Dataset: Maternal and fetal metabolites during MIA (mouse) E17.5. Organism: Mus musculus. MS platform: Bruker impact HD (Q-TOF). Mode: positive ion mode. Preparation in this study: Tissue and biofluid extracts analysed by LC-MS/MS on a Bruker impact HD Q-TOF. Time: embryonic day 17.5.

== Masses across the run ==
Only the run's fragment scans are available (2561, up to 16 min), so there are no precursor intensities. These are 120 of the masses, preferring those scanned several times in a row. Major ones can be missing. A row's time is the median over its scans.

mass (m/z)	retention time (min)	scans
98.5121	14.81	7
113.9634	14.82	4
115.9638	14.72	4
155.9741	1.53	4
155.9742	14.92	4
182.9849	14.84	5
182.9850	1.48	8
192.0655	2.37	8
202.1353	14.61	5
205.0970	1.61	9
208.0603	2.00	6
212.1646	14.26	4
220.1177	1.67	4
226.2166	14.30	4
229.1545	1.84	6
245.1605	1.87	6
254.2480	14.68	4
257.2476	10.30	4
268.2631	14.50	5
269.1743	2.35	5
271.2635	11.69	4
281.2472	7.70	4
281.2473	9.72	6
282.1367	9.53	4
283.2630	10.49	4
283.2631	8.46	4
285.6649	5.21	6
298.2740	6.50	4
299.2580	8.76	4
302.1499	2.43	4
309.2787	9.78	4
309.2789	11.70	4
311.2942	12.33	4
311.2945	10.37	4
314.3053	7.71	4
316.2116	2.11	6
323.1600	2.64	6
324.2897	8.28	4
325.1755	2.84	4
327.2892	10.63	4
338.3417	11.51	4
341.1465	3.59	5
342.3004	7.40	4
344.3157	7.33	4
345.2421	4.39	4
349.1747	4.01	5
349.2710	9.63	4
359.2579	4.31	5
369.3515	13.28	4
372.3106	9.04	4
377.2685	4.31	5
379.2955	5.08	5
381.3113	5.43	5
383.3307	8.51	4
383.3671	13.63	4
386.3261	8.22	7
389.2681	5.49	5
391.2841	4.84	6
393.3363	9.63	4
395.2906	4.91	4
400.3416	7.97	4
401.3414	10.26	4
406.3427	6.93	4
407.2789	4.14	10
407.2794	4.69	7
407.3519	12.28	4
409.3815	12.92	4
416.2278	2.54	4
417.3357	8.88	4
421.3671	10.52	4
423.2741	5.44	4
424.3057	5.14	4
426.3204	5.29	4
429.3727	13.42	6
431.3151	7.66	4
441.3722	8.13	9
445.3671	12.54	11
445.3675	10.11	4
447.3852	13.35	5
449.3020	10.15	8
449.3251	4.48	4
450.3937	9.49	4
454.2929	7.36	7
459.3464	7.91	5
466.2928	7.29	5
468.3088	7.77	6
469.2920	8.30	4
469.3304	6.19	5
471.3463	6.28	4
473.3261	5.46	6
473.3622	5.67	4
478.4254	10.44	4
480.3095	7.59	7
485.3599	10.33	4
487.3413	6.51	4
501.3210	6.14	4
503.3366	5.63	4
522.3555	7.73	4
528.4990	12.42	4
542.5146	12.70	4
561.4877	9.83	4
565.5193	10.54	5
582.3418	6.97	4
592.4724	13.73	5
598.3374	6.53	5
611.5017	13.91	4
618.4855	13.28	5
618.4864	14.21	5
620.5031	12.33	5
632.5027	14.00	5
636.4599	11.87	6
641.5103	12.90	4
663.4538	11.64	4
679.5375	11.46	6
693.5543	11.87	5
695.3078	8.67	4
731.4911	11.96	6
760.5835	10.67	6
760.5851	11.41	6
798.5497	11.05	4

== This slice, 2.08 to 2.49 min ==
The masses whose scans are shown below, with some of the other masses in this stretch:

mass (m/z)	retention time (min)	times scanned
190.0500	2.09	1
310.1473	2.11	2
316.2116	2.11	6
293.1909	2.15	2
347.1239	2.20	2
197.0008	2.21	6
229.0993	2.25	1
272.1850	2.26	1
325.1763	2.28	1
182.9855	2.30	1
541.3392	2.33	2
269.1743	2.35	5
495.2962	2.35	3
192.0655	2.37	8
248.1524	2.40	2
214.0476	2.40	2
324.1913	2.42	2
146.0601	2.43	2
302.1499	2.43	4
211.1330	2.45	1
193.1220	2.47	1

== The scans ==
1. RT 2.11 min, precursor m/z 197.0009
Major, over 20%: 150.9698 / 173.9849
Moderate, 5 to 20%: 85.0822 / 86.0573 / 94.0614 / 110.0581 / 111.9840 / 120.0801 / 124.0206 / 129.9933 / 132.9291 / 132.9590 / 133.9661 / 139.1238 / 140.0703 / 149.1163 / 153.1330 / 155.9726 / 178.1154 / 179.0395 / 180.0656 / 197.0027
Likely inorganic or metal-containing ion. This scan alone may not settle the call.

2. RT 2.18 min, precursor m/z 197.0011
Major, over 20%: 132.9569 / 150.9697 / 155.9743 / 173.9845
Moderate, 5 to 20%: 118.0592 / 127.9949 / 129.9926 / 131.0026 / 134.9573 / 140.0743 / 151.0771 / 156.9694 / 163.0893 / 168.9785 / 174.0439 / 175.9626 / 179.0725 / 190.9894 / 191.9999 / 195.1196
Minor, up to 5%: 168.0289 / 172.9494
Likely inorganic or metal-containing ion.

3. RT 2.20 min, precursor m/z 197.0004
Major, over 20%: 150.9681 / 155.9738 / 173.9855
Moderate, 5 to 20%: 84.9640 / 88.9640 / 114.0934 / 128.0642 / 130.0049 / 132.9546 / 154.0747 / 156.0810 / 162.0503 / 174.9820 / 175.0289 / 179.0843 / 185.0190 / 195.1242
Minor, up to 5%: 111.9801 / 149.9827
Likely inorganic or metal-containing ion.

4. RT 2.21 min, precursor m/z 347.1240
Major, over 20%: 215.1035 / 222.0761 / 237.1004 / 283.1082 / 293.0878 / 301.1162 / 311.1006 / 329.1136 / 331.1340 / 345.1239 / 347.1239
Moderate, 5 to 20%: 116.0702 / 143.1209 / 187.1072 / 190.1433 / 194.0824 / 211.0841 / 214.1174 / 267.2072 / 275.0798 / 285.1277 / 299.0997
Best ion formula, uncertain: C17H19N2O6+.

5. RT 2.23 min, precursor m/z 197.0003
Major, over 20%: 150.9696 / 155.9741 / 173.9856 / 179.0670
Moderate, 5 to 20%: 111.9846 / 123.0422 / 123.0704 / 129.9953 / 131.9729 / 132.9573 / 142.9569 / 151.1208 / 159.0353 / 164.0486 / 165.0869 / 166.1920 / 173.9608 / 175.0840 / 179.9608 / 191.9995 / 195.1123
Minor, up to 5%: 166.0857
Likely inorganic or metal-containing ion.

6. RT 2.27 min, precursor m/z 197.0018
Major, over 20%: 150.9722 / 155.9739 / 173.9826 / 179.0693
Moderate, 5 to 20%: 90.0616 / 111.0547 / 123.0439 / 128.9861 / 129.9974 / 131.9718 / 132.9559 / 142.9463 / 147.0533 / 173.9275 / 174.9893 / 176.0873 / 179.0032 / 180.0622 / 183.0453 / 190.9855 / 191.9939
Likely inorganic or metal-containing ion.

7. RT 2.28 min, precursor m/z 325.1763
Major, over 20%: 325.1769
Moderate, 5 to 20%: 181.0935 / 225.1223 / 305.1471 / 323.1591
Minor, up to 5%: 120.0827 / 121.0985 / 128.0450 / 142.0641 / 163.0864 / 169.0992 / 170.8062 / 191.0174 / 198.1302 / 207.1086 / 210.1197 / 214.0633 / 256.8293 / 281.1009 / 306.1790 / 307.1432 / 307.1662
Best ion formula, uncertain: C16H25N2O5+. This spectrum alone may not be enough to confirm it.

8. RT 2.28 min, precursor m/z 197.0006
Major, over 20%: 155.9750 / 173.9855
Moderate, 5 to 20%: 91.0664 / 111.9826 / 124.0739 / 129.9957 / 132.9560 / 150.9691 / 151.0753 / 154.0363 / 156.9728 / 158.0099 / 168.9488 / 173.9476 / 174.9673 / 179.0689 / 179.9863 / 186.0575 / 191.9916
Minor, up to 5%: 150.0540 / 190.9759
Likely inorganic or metal-containing ion.

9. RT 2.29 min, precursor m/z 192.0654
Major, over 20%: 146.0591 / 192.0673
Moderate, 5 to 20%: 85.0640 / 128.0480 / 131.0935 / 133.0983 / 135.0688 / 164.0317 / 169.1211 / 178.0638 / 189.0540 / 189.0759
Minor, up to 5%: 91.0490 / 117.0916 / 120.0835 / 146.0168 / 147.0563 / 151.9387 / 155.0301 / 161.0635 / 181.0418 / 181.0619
Likely formula C10H9NO3 ([M+H]+, ion C10H10NO3+).
Annotated peaks:
  192.0673: C10H10NO3+ precursor
  146.0591: C9H8NO+

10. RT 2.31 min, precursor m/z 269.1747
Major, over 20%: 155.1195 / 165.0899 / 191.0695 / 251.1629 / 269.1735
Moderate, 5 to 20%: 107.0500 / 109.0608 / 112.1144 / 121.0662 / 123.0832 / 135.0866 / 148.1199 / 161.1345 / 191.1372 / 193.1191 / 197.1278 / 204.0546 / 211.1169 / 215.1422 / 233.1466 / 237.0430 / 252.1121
Best ion formula, uncertain: C15H25O4+. Much of the strong signal is not assigned to this ion.

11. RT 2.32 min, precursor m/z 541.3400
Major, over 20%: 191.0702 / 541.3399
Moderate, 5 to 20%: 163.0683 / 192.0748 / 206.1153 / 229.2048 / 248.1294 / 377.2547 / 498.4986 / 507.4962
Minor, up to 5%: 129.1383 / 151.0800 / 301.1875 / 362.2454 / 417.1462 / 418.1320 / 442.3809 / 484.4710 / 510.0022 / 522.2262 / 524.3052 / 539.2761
Best ion formula, uncertain: C30H45N4O5+. This scan alone may not settle the call.

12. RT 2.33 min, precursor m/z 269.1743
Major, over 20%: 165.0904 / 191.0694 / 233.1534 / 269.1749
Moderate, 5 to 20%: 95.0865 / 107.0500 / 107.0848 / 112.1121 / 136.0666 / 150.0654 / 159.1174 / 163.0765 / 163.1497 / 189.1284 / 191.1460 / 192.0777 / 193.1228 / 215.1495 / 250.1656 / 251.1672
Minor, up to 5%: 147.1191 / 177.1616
Likely formula C15H24O4 ([M+H]+, ion C15H25O4+).

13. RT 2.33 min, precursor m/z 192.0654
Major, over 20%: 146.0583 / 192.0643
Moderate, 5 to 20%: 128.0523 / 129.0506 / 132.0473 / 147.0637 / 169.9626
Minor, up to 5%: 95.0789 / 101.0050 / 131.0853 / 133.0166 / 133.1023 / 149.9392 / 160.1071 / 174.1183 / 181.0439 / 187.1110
Ion formula C10H10NO3+; adduct and structure open. This scan alone may not settle the call.

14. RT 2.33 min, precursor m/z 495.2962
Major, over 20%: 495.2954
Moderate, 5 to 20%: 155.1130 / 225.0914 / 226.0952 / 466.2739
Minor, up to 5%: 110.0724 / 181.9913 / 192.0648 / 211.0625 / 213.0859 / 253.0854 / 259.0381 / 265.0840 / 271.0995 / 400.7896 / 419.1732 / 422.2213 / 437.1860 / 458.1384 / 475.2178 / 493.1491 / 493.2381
Ion formula C28H39N4O4+; adduct and structure open. This scan alone may not settle the call.

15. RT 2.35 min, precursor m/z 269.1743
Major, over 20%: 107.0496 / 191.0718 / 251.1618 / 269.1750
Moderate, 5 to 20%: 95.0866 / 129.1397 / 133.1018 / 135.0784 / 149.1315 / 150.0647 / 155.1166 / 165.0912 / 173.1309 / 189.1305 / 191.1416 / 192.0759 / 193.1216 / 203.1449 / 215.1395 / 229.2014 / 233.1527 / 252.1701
Likely formula C15H24O4 ([M+H]+, ion C15H25O4+).

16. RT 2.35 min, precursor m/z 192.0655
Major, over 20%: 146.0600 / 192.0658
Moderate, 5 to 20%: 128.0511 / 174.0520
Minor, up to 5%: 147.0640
Likely formula C10H9NO3 ([M+H]+, ion C10H10NO3+). This scan alone may not settle the call.
Structure candidates for C10H9NO3 [M+H]+, most likely first:
  (2-oxo-2,3-dihydro-1H-indol-3-yl)acetic acid, O=C(O)CC1C(O)=Nc2ccccc21, p=0.20
  3-oxo-2,4-dihydro-1H-quinoline-2-carboxylic acid, O=C(O)C1Nc2ccccc2CC1=O, p=0.06
  2-oxo-1,2,3,4-tetrahydroquinoline-4-carboxylic acid, O=C(O)C1CC(O)=Nc2ccccc21, p=0.03
  5-hydroxyindole-3-acetic acid, O=C(O)Cc1c[nH]c2ccc(O)cc12, p=0.03
  none of these, p=0.68
Annotated peaks:
  192.0658: C10H10NO3+ precursor
  146.0600: C9H8NO+

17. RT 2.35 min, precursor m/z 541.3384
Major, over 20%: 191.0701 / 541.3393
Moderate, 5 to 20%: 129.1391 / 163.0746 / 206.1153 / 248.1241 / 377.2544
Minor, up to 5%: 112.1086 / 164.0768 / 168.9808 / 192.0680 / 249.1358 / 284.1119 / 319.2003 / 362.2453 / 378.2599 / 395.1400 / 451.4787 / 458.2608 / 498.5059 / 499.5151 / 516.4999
Best ion formula, uncertain: C30H45N4O5+. This scan alone may not settle the call.
Annotated peaks:
  541.3393: C30H45N4O5+ precursor
  377.2544: C20H33N4O3+
  319.2003: C18H27N2O3+
  248.1241: C9H18N3O5+
  191.0701: C11H11O3+
  163.0746: C10H11O2+
  129.1391: C7H17N2+

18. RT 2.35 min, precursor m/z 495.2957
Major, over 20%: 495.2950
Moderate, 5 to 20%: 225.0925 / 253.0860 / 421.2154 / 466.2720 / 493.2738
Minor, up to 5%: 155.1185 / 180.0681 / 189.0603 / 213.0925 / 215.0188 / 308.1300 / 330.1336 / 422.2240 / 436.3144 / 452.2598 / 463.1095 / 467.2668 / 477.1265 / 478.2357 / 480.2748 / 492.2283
Ion formula C28H39N4O4+; adduct and structure open. This scan alone may not settle the call.

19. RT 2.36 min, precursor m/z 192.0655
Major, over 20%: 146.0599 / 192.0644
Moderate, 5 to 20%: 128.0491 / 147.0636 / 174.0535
Likely formula C10H9NO3 ([M+H]+, ion C10H10NO3+). This scan alone may not settle the call.
Structure candidates for C10H9NO3 [M+H]+, most likely first:
  (2-oxo-2,3-dihydro-1H-indol-3-yl)acetic acid, O=C(O)CC1C(O)=Nc2ccccc21, p=0.20
  3-oxo-2,4-dihydro-1H-quinoline-2-carboxylic acid, O=C(O)C1Nc2ccccc2CC1=O, p=0.06
  2-oxo-1,2,3,4-tetrahydroquinoline-4-carboxylic acid, O=C(O)C1CC(O)=Nc2ccccc21, p=0.03
  5-hydroxyindole-3-acetic acid, O=C(O)Cc1c[nH]c2ccc(O)cc12, p=0.03
  none of these, p=0.68
Annotated peaks:
  192.0644: C10H10NO3+ precursor
  146.0599: C9H8NO+
  128.0491: C9H6N+

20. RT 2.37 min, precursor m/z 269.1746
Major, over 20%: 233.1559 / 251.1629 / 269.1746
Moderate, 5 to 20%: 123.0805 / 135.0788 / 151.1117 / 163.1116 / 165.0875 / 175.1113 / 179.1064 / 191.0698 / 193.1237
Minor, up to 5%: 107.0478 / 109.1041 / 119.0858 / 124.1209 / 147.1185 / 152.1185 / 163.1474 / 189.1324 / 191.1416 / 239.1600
Ion formula C15H25O4+; adduct and structure open. This scan alone may not settle the call.

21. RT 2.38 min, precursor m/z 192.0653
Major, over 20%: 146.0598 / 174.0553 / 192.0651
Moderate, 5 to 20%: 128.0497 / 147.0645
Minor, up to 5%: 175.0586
Ion formula C10H10NO3+; adduct and structure open. Likely class: Indoles and derivatives.
Annotated peaks:
  192.0651: C10H10NO3+ precursor
  174.0553: C10H8NO2+
  146.0598: C9H8NO+
  128.0497: C9H6N+

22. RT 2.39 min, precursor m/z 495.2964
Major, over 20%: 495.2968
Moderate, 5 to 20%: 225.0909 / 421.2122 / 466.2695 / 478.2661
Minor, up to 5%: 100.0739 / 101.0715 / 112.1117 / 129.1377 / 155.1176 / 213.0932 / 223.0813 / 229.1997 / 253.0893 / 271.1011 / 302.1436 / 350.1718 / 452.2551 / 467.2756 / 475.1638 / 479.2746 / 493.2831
Likely formula C28H38N4O4 ([M+H]+, ion C28H39N4O4+).
Structure candidates for C28H38N4O4 [M+H]+, most likely first:
  O=C1CC2NCCCNCCCCN(CCCN1)C(=O)CCc1ccc(O)c(c1)Oc1ccc2cc1 (in silico), p=0.08
  O=C1CC2NCCCNCCCCN(CCCN1)C(=O)C(Cc1ccc(O)cc1)c1cc2ccc1O (in silico), p=0.03
  none of these, p=0.89
Annotated peaks:
  495.2968: C28H39N4O4+ precursor
  466.2695: C27H36N3O4+
  452.2551: C26H34N3O4+
  421.2122: C25H29N2O4+
  253.0893: C19H11N+•
  225.0909: C15H13O2+
  155.1176: C8H15N2O+
  129.1377: C7H17N2+
  112.1117: C7H14N+
  101.0715: C4H9N2O+

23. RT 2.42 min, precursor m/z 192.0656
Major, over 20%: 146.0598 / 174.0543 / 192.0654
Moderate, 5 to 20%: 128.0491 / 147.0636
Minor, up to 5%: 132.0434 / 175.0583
[M+H]+ of C10H9NO3; best candidate, uncertain: (2-oxo-2,3-dihydro-1H-indol-3-yl)acetic acid, O=C(O)CC1C(O)=Nc2ccccc21.
Structure candidates for C10H9NO3 [M+H]+, most likely first:
  (2-oxo-2,3-dihydro-1H-indol-3-yl)acetic acid, O=C(O)CC1C(O)=Nc2ccccc21, p=0.53
  4-hydroxy-1,2-dihydroquinoline-2-carboxylic acid, O=C(O)C1C=C(O)c2ccccc2N1, p=0.03
  none of these, p=0.44
Annotated peaks:
  192.0654: C10H10NO3+ precursor
  174.0543: C10H8NO2+
  146.0598: C9H8NO+
  128.0491: C9H6N+

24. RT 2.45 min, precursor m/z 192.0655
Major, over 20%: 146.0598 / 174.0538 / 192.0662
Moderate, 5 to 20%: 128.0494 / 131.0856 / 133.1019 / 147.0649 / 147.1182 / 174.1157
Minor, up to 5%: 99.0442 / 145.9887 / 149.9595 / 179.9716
Likely formula C10H9NO3 ([M+H]+, ion C10H10NO3+). This scan alone may not settle the call.
Annotated peaks:
  192.0662: C10H10NO3+ precursor
  174.0538: C10H8NO2+
  146.0598: C9H8NO+
  128.0494: C9H6N+

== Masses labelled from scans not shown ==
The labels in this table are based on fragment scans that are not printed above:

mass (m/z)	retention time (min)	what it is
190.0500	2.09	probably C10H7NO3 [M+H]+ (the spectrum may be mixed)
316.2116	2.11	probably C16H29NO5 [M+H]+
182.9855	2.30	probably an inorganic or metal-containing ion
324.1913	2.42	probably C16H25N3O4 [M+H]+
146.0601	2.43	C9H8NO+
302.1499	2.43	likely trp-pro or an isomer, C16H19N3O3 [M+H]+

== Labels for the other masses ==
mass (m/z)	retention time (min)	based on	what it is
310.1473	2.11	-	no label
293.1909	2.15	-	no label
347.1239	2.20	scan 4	tentatively C17H19N2O6+
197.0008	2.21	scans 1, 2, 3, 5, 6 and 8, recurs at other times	probably an inorganic or metal-containing ion (perhaps background, or a peak's tail)
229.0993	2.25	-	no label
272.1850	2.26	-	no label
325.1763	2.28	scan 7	tentatively C16H25N2O5+
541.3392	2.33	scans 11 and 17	tentatively C30H45N4O5+
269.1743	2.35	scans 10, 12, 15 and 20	probably C15H24O4 [M+H]+
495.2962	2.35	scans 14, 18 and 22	probably C28H38N4O4 [M+H]+
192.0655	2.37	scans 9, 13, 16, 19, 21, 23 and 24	tentatively (2-oxo-2,3-dihydro-1H-indol-3-yl)acetic acid, C10H9NO3 [M+H]+
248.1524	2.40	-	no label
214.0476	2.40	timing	probably [M+Na]+ of the molecule that gives 192.0655 (tentatively (2-oxo-2,3-dihydro-1H-indol-3-yl)acetic acid)
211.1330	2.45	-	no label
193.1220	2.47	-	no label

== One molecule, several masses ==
- At 2.37 min, 2 masses probably come from one molecule, tentatively (2-oxo-2,3-dihydro-1H-indol-3-yl)acetic acid (C10H9NO3): 192.0655 [M+H]+ and 214.0476 [M+Na]+.